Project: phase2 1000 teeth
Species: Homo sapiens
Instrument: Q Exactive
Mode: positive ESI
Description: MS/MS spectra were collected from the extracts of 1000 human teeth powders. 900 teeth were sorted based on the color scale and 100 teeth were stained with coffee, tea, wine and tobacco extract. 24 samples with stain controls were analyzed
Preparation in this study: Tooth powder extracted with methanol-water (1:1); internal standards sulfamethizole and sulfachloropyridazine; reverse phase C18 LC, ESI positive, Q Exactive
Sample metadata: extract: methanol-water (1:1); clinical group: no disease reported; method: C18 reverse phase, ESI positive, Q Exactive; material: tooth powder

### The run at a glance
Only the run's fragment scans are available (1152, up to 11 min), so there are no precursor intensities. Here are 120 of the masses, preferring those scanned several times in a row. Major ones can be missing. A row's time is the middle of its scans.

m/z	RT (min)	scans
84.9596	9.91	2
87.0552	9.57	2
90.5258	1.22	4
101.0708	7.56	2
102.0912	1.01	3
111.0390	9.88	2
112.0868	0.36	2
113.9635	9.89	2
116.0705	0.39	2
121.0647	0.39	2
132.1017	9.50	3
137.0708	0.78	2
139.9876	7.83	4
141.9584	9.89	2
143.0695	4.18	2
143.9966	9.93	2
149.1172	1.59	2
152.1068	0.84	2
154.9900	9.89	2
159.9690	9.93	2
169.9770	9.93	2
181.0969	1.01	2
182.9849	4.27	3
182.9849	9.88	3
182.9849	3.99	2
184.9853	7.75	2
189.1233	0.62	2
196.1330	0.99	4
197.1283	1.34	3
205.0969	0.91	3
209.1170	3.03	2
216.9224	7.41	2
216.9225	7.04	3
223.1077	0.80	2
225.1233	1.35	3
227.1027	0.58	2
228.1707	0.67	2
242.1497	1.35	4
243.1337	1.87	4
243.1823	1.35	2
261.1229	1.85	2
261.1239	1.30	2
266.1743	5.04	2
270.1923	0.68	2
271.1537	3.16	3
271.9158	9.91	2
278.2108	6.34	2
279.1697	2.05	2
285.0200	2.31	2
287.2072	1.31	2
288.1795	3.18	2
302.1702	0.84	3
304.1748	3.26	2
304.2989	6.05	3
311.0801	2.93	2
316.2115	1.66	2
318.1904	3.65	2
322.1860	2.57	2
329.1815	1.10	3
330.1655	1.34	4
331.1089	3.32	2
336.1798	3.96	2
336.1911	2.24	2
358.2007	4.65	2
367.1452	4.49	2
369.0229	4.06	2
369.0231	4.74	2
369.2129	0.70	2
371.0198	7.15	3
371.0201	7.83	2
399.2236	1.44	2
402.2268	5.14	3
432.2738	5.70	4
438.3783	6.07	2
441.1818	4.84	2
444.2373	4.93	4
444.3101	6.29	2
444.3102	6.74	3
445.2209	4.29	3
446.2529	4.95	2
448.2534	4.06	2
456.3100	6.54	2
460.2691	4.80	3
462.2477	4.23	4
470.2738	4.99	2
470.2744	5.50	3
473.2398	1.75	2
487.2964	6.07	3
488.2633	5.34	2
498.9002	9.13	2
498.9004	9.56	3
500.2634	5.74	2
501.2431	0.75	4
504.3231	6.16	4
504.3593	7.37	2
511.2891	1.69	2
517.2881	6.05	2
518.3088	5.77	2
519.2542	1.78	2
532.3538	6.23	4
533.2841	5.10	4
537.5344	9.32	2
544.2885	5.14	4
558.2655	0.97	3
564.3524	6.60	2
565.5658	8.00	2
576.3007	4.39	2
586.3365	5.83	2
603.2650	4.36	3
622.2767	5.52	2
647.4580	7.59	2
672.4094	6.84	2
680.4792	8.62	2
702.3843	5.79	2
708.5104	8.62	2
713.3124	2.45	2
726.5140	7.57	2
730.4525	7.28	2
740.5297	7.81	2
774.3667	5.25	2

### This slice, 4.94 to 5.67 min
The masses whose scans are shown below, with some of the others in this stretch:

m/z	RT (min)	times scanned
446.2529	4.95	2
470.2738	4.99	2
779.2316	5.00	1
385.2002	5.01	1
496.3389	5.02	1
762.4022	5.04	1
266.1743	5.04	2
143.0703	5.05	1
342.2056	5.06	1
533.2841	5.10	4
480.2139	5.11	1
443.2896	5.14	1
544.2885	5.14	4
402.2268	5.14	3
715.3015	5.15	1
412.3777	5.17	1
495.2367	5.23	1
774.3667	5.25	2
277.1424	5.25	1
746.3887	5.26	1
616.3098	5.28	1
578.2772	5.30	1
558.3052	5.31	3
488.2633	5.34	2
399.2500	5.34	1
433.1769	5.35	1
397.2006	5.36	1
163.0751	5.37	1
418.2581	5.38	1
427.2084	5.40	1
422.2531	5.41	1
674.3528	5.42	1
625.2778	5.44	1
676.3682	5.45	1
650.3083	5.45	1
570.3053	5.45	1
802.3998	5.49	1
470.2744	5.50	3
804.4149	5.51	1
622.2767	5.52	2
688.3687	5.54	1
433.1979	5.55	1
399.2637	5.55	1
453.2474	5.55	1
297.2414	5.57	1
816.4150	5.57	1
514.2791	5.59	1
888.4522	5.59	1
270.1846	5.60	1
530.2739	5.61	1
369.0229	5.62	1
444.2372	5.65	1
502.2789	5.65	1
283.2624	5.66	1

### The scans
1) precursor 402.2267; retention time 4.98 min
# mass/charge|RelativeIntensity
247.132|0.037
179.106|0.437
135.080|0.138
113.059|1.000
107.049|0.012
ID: Ion C23H32NO5+, likely [M+NH4]+ of C23H28O5; structure open.
Peak assignments: 113.059 = C6H9O2+; 135.080 = C9H11O+; 179.106 = C11H15O2+
Ranked candidates for C23H28O5 [M+NH4]+: C=C(C)C(=O)OCCOc1ccc(C(C)(C)c2ccc(OCCO)cc2)cc1 (in silico), p=0.20; other, p=0.80

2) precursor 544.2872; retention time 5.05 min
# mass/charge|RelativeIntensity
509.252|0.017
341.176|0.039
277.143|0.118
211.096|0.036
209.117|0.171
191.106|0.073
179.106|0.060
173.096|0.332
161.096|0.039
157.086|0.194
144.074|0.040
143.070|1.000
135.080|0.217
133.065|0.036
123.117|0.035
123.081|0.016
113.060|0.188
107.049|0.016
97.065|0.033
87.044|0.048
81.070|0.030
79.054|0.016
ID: Ion C30H42NO8+, likely [M+NH4]+ of C30H38O8; structure open. Likely class: Benzene and substituted derivatives.
Peak assignments: 87.044 = C4H7O2+; 113.060 = C6H9O2+; 135.080 = C9H11O+; 143.070 = C7H11O3+; 157.086 = C8H13O3+; 173.096 = C12H13O+; 179.106 = C11H15O2+; 191.106 = C12H15O2+; 209.117 = C12H17O3+; 277.143 = C16H21O4+
Ranked candidates for C30H38O8 [M+NH4]+: C=C(C)C(=O)OCC(O)COc1ccc(C(C)(C)c2ccc(OCC(O)COC(=O)C(=C)CC)cc2)cc1 (in silico), p=0.13; other, p=0.87

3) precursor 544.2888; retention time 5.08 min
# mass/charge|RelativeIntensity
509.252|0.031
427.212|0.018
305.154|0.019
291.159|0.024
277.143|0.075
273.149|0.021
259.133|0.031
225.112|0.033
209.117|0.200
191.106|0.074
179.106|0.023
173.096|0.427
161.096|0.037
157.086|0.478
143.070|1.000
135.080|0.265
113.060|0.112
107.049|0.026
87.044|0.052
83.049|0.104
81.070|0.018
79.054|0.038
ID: Ion C30H42NO8+, likely [M+NH4]+ of C30H38O8; structure open. Likely class: Benzene and substituted derivatives.
Peak assignments: 83.049 = C5H7O+; 87.044 = C4H7O2+; 113.060 = C6H9O2+; 135.080 = C9H11O+; 143.070 = C7H11O3+; 157.086 = C8H13O3+; 173.096 = C12H13O+; 191.106 = C12H15O2+; 209.117 = C12H17O3+; 277.143 = C16H21O4+
Ranked candidates for C30H38O8 [M+NH4]+: C=C(C)C(=O)OCC(O)COc1ccc(C(C)(C)c2ccc(OCC(O)COC(=O)C(=C)CC)cc2)cc1 (in silico), p=0.13; other, p=0.87

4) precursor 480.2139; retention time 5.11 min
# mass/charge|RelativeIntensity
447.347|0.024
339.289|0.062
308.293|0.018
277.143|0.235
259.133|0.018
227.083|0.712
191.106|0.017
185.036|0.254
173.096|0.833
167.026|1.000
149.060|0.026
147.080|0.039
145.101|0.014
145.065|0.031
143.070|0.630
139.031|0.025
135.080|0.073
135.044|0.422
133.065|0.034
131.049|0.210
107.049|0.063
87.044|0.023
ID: Ion C25H35ClNO6+, likely [M+NH4]+ of C25H31ClO6; structure open. Likely class: Benzene and substituted derivatives.
Peak assignments: 107.049 = C7H7O+; 131.049 = C9H7O+; 135.044 = C8H7O2+; 135.080 = C9H11O+; 143.070 = C7H11O3+; 167.026 = C9H8ClO+; 173.096 = C12H13O+; 185.036 = C9H10ClO2+; 227.083 = C12H16ClO2+; 277.143 = C16H21O4+
Ranked candidates for C25H31ClO6 [M+NH4]+: C=C(C)C(=O)OCC(O)COc1ccc(C(C)(C)c2ccc(OCC(O)CCl)cc2)cc1 (in silico), p=0.22; other, p=0.78

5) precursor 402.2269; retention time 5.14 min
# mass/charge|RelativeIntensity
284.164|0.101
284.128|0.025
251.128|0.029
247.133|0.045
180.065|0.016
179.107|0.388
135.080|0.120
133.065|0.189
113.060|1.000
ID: Ion formula C23H32NO5+; adduct and structure open. Likely class: Benzene and substituted derivatives.
Peak assignments: 113.060 = C6H9O2+; 133.065 = C9H9O+; 135.080 = C9H11O+; 179.107 = C11H15O2+; 247.133 = C15H19O3+; 284.164 = C18H22NO2+

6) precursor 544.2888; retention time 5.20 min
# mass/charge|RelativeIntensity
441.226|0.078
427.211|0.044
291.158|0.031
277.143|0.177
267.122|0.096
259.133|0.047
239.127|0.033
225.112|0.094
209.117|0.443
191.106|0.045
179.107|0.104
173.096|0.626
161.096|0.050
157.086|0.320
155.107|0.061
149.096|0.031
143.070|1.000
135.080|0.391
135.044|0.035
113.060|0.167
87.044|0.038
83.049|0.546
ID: Ion C30H42NO8+, likely [M+NH4]+ of C30H38O8; structure open. Likely class: Benzene and substituted derivatives.
Peak assignments: 83.049 = C5H7O+; 113.060 = C6H9O2+; 135.080 = C9H11O+; 143.070 = C7H11O3+; 155.107 = C9H15O2+; 157.086 = C8H13O3+; 161.096 = C11H13O+; 173.096 = C12H13O+; 179.107 = C11H15O2+; 191.106 = C12H15O2+; 209.117 = C12H17O3+; 225.112 = C12H17O4+; 259.133 = C16H19O3+; 267.122 = C14H19O5+; 277.143 = C16H21O4+; 427.211 = C25H31O6+; 441.226 = C26H33O6+
Ranked candidates for C30H38O8 [M+NH4]+: C=C(C)C(=O)OCC(O)COc1ccc(C(C)(C)c2ccc(OCC(O)COC(=O)C(=C)CC)cc2)cc1 (in silico), p=0.13; other, p=0.87

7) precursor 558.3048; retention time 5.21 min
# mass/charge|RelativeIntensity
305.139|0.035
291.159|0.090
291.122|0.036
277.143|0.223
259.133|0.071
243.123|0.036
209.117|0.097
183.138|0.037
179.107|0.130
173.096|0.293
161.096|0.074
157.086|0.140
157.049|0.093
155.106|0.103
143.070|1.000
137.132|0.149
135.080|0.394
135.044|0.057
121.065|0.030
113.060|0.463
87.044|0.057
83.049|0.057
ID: Ion C31H44NO8+, likely [M+NH4]+ of C31H40O8; structure open.
Peak assignments: 83.049 = C5H7O+; 87.044 = C4H7O2+; 113.060 = C6H9O2+; 135.044 = C8H7O2+; 135.080 = C9H11O+; 137.132 = C10H17+; 143.070 = C7H11O3+; 155.106 = C9H15O2+; 157.049 = C7H9O4+; 157.086 = C8H13O3+; 161.096 = C11H13O+; 173.096 = C12H13O+; 179.107 = C11H15O2+; 209.117 = C12H17O3+; 259.133 = C16H19O3+; 277.143 = C16H21O4+; 291.159 = C17H23O4+
Ranked candidates for C31H40O8 [M+NH4]+: C=C(C)C(=O)OCC(O)COc1ccc(C(C)(C)c2ccc(OCC(COC(=O)C(=C)C)OCC)cc2)cc1 (in silico), p=0.16; C=C(C)C(=O)OCC(O)COc1c(C)cc(Cc2cc(C)c(OCC(O)COC(=O)C(=C)C)c(C)c2)cc1C, p=0.07; other, p=0.77

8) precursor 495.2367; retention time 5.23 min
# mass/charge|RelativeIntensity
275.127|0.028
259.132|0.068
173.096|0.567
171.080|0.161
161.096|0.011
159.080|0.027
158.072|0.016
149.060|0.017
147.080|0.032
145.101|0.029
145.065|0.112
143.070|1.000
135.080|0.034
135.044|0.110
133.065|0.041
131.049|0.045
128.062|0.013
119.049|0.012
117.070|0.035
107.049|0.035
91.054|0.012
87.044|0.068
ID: Ion formula C29H35O7+; adduct and structure open.
Peak assignments: 87.044 = C4H7O2+; 131.049 = C9H7O+; 133.065 = C9H9O+; 135.044 = C8H7O2+; 143.070 = C7H11O3+; 145.065 = C10H9O+; 171.080 = C12H11O+; 173.096 = C12H13O+; 259.132 = C16H19O3+

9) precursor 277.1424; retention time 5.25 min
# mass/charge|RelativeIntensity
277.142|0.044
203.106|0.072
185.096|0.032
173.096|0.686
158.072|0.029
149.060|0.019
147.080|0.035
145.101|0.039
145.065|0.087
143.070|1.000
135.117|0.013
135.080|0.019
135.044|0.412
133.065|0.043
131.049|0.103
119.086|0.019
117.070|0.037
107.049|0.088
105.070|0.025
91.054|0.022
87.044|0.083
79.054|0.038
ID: Best ion formula, uncertain: C16H21O4+. Possibly formed in the source.
Peak assignments: 87.044 = C4H7O2+; 107.049 = C7H7O+; 131.049 = C9H7O+; 133.065 = C9H9O+; 135.044 = C8H7O2+; 143.070 = C7H11O3+; 145.065 = C10H9O+; 173.096 = C12H13O+; 203.106 = C13H15O2+; 277.142 = precursor

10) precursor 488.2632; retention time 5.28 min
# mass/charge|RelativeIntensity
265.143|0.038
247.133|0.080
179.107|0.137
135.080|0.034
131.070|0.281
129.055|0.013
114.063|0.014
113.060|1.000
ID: Ion C27H38NO7+, likely [M+NH4]+ of C27H34O7; structure open. Likely class: Benzene and substituted derivatives.
Peak assignments: 113.060 = C6H9O2+; 131.070 = C6H11O3+; 179.107 = C11H15O2+; 247.133 = C15H19O3+

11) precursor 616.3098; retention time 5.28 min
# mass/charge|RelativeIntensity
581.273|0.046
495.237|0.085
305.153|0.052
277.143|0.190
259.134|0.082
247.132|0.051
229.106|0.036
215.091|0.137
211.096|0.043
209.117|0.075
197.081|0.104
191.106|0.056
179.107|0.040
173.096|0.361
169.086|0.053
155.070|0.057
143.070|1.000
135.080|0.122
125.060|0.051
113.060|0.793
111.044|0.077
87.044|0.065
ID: Ion C33H46NO10+, likely [M+NH4]+ of C33H42O10; structure open. Likely class: Benzene and substituted derivatives.
Peak assignments: 87.044 = C4H7O2+; 111.044 = C6H7O2+; 113.060 = C6H9O2+; 125.060 = C7H9O2+; 135.080 = C9H11O+; 143.070 = C7H11O3+; 155.070 = C8H11O3+; 169.086 = C9H13O3+; 173.096 = C12H13O+; 179.107 = C11H15O2+; 191.106 = C12H15O2+; 197.081 = C10H13O4+; 209.117 = C12H17O3+; 211.096 = C11H15O4+; 215.091 = C10H15O5+; 247.132 = C15H19O3+; 277.143 = C16H21O4+; 305.153 = C21H21O2+; 495.237 = C29H35O7+; 581.273 = C33H41O9+

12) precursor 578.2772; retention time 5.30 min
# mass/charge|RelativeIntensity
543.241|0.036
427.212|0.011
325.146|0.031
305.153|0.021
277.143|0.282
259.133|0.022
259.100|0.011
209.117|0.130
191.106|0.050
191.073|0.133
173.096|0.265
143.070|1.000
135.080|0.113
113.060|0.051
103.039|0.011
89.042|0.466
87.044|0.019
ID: Ion C30H44NO8S+, likely [M+NH4]+ of C30H40O8S; structure open. Likely class: Benzene and substituted derivatives.
Peak assignments: 89.042 = C4H9S+; 113.060 = C6H9O2+; 135.080 = C9H11O+; 143.070 = C7H11O3+; 173.096 = C12H13O+; 191.073 = C8H15O3S+; 191.106 = C12H15O2+; 209.117 = C12H17O3+; 277.143 = C16H21O4+
Ranked candidates for C30H40O8S [M+NH4]+: C=C(C)C(=O)OCC(O)COc1ccc(C(C)(C)c2ccc(OCC(O)COC(=O)C(C)(C)SC)cc2)cc1 (in silico), p=0.12; other, p=0.88

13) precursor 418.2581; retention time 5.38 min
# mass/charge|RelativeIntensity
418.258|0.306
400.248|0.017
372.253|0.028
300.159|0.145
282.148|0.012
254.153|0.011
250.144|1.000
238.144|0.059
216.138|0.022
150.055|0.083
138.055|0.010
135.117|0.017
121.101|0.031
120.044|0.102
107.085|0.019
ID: Ion C24H36NO5+, likely [M+H]+ of C24H35NO5; structure open.
Peak assignments: 120.044 = C7H6NO+; 150.055 = C8H8NO2+; 238.144 = C13H20NO3+; 250.144 = C14H20NO3+; 300.159 = C18H22NO3+; 418.258 = precursor

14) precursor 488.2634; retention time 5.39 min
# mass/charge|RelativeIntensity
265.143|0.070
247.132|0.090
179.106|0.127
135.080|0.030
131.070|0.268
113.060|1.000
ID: Ion C27H38NO7+, likely [M+NH4]+ of C27H34O7; structure open. Likely class: Benzene and substituted derivatives.
Peak assignments: 113.060 = C6H9O2+; 131.070 = C6H11O3+; 179.106 = C11H15O2+; 247.132 = C15H19O3+; 265.143 = C15H21O4+

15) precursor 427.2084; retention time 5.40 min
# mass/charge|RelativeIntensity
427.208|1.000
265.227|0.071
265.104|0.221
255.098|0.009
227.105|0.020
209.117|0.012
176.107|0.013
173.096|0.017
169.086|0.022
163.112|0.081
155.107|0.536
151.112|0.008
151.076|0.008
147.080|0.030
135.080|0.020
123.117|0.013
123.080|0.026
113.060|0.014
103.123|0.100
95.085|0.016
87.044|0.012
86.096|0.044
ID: Ion C23H32NaO6+, likely [M+Na]+ of C23H32O6; structure open. This ion alone may not settle the call.
Peak assignments: 123.080 = C8H11O+; 147.080 = C10H11O+; 155.107 = C9H15O2+; 163.112 = C11H15O+; 169.086 = C9H13O3+; 265.104 = C12H18NaO5+; 427.208 = precursor

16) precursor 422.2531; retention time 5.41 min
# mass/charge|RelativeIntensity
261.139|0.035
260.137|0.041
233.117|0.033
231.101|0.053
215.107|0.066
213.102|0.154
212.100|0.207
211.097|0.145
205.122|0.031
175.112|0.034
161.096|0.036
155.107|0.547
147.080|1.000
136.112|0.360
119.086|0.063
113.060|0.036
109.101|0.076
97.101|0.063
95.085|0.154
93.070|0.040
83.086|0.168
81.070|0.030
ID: Appears at about the same time as scan 15, and the two masses fit one molecule, C23H32O6, as [M+Na]+ there and [M+NH4]+ here. So this ion is probably C23H36NO6+.
Peak assignments: 83.086 = C6H11+; 95.085 = C7H11+; 97.101 = C7H13+; 109.101 = C8H13+; 119.086 = C9H11+; 147.080 = C10H11O+; 155.107 = C9H15O2+; 211.097 = C11H15O4+; 215.107 = C14H15O2+; 231.101 = C14H15O3+

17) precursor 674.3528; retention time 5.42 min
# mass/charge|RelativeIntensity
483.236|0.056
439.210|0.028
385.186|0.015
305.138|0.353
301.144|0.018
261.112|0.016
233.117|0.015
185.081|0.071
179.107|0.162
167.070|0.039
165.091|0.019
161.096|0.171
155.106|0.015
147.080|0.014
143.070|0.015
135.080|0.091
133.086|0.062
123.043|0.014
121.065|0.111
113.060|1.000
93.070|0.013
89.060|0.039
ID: Ion C36H52NO11+, likely [M+NH4]+ of C36H48O11; structure open.
Peak assignments: 113.060 = C6H9O2+; 121.065 = C8H9O+; 133.086 = C6H13O3+; 135.080 = C9H11O+; 161.096 = C11H13O+; 179.107 = C11H15O2+; 185.081 = C9H13O4+; 305.138 = C17H21O5+; 483.236 = C28H35O7+

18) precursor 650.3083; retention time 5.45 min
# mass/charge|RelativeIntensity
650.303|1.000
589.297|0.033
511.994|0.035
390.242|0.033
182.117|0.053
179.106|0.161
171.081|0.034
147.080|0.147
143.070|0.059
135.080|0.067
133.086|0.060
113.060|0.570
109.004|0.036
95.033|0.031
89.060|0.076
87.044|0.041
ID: By mass alone: 143.070 C7H11O3+, 133.086 C6H13O3+, 113.060 C6H9O2+, 89.060 C4H9O2+, 87.044 C4H7O2+. No confident formula. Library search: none.

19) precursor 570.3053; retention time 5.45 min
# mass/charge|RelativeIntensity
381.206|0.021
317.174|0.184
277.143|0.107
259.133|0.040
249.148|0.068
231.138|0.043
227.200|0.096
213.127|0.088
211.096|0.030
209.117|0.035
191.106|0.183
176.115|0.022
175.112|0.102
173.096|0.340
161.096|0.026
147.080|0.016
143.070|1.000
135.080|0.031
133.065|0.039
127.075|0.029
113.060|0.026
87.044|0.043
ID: Ion C32H44NO8+, likely [M+NH4]+ of C32H40O8; structure open.
Peak assignments: 87.044 = C4H7O2+; 143.070 = C7H11O3+; 173.096 = C12H13O+; 175.112 = C12H15O+; 191.106 = C12H15O2+; 213.127 = C15H17O+; 227.200 = C14H27O2+; 231.138 = C15H19O2+; 249.148 = C15H21O3+; 259.133 = C16H19O3+; 277.143 = C16H21O4+; 317.174 = C19H25O4+

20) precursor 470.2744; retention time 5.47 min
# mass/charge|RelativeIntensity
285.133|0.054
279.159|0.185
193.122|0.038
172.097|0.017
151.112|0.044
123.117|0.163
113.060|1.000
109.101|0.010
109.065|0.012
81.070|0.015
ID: Ion C24H40NO8+, likely [M+NH4]+ of C24H36O8; structure open.
Peak assignments: 113.060 = C6H9O2+; 123.117 = C9H15+; 151.112 = C10H15O+; 279.159 = C16H23O4+; 285.133 = C14H21O6+

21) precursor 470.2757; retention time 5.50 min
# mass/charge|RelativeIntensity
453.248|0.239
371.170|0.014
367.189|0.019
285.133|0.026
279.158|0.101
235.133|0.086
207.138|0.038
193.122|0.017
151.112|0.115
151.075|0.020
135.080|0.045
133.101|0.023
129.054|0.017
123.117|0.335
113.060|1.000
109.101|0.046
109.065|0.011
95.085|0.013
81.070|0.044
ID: Ion C24H40NO8+, likely [M+NH4]+ of C24H36O8; structure open.
Peak assignments: 81.070 = C6H9+; 109.101 = C8H13+; 113.060 = C6H9O2+; 123.117 = C9H15+; 135.080 = C9H11O+; 151.112 = C10H15O+; 235.133 = C14H19O3+; 279.158 = C16H23O4+; 453.248 = C24H37O8+

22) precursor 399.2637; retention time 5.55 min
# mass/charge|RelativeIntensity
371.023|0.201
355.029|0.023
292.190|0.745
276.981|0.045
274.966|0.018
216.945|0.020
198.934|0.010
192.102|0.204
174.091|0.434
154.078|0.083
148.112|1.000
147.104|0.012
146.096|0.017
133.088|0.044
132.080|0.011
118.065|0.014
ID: Best ion formula, uncertain: C24H35N2O3+.
Peak assignments: 148.112 = C10H14N+; 174.091 = C11H12NO+; 192.102 = C11H14NO2+; 292.190 = C17H26NO3+

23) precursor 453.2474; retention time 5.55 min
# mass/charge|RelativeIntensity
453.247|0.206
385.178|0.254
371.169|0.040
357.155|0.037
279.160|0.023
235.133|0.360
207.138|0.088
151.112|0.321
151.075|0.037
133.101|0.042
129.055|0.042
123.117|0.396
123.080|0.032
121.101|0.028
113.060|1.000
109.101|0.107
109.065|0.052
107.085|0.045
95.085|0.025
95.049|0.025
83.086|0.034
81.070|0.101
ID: Elutes with scan 20, and the two masses fit one molecule, C24H36O8, as [M+NH4]+ there and [M+H]+ here. That would make the ion C24H37O8+.
Peak assignments: 81.070 = C6H9+; 107.085 = C8H11+; 109.065 = C7H9O+; 109.101 = C8H13+; 113.060 = C6H9O2+; 123.117 = C9H15+; 129.055 = C6H9O3+; 133.101 = C10H13+; 151.112 = C10H15O+; 207.138 = C13H19O2+; 235.133 = C14H19O3+; 371.169 = C18H27O8+; 453.247 = precursor

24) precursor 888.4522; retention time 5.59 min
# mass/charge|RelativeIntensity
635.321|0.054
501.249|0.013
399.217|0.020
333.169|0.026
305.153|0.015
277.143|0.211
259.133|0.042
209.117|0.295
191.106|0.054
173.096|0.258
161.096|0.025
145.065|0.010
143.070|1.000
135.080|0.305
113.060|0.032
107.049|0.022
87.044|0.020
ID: Ion C50H66NO13+, likely [M+NH4]+ of C50H62O13; structure open. Likely class: Benzene and substituted derivatives.
Peak assignments: 135.080 = C9H11O+; 143.070 = C7H11O3+; 173.096 = C12H13O+; 191.106 = C12H15O2+; 209.117 = C12H17O3+; 259.133 = C16H19O3+; 277.143 = C16H21O4+; 635.321 = C37H47O9+
Ranked candidates for C50H62O13 [M+NH4]+: C=C(C)C(=O)OCC(O)COc1ccc(C(C)(C)c2ccc(OCC(O)COCC(O)COc3ccc(C(C)(C)c4ccc(OCC(O)COC(=O)C(=C)C)cc4)cc3)cc2)cc1 (in silico), p=0.16; CC=CC(=O)OCC(O)COc1ccc(C(C)(C)c2ccc(OCC(O)COCC(O)COc3ccc(C(C)(C)c4ccc(OCC(O)COC(=O)C=CC)cc4)cc3)cc2)cc1 (in silico), p=0.05; other, p=0.79

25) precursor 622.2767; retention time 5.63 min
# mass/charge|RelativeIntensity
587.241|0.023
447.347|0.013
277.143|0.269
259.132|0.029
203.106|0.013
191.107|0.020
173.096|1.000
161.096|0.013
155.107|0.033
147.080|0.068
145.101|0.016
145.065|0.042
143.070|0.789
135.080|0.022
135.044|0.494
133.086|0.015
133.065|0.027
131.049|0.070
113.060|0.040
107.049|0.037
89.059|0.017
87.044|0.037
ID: By mass alone: 143.070 C7H11O3+. Formula candidates: C31H45NO10P+ 0.13. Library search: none.

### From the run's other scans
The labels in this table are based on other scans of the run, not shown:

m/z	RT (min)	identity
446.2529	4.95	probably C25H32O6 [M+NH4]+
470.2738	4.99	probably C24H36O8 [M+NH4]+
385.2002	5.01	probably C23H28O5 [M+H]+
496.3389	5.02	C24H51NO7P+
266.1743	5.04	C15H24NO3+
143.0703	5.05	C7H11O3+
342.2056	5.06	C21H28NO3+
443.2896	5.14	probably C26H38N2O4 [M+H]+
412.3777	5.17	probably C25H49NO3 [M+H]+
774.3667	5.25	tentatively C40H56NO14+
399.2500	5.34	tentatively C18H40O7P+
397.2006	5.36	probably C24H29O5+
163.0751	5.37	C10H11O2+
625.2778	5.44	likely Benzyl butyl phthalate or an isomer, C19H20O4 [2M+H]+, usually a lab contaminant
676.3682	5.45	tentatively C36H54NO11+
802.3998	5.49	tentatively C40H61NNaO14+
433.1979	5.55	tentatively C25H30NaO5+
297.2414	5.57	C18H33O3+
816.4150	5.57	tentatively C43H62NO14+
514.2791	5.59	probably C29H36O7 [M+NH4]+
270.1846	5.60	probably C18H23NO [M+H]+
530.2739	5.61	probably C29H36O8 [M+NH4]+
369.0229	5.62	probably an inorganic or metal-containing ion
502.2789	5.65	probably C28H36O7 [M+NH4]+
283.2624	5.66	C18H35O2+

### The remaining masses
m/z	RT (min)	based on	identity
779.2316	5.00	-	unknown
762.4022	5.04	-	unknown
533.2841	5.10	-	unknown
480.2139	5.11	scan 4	probably C25H31ClO6 [M+NH4]+
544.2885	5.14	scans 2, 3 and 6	probably C30H38O8 [M+NH4]+
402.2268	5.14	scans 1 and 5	probably C23H28O5 [M+NH4]+
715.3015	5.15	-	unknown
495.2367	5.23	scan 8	C29H35O7+
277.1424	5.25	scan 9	tentatively C16H21O4+
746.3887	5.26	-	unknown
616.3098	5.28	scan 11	probably C33H42O10 [M+NH4]+
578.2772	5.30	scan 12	probably C30H40O8S [M+NH4]+
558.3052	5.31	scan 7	probably C31H40O8 [M+NH4]+
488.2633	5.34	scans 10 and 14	probably C27H34O7 [M+NH4]+
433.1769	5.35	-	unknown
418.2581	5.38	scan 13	probably C24H35NO5 [M+H]+
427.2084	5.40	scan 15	probably C23H32O6 [M+Na]+
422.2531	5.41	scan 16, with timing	probably [M+NH4]+ of the molecule that gives 427.2084 (C23H32O6)
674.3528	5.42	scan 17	probably C36H48O11 [M+NH4]+
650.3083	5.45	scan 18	unknown
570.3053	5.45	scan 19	probably C32H40O8 [M+NH4]+
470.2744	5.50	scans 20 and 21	probably C24H36O8 [M+NH4]+
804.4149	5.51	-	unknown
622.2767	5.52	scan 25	unknown
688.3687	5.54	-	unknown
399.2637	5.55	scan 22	tentatively C24H35N2O3+
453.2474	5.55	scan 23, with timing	probably [M+H]+ of the molecule that gives 470.2744 (C24H36O8)
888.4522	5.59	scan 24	probably C50H62O13 [M+NH4]+
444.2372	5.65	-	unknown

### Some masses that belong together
- At 5.40 min, 2 masses probably come from one molecule, C23H32O6: 427.2084 [M+Na]+ and 422.2531 [M+NH4]+.
- At 5.50 min, 2 masses probably come from one molecule, C24H36O8: 470.2744 [M+NH4]+ and 453.2474 [M+H]+.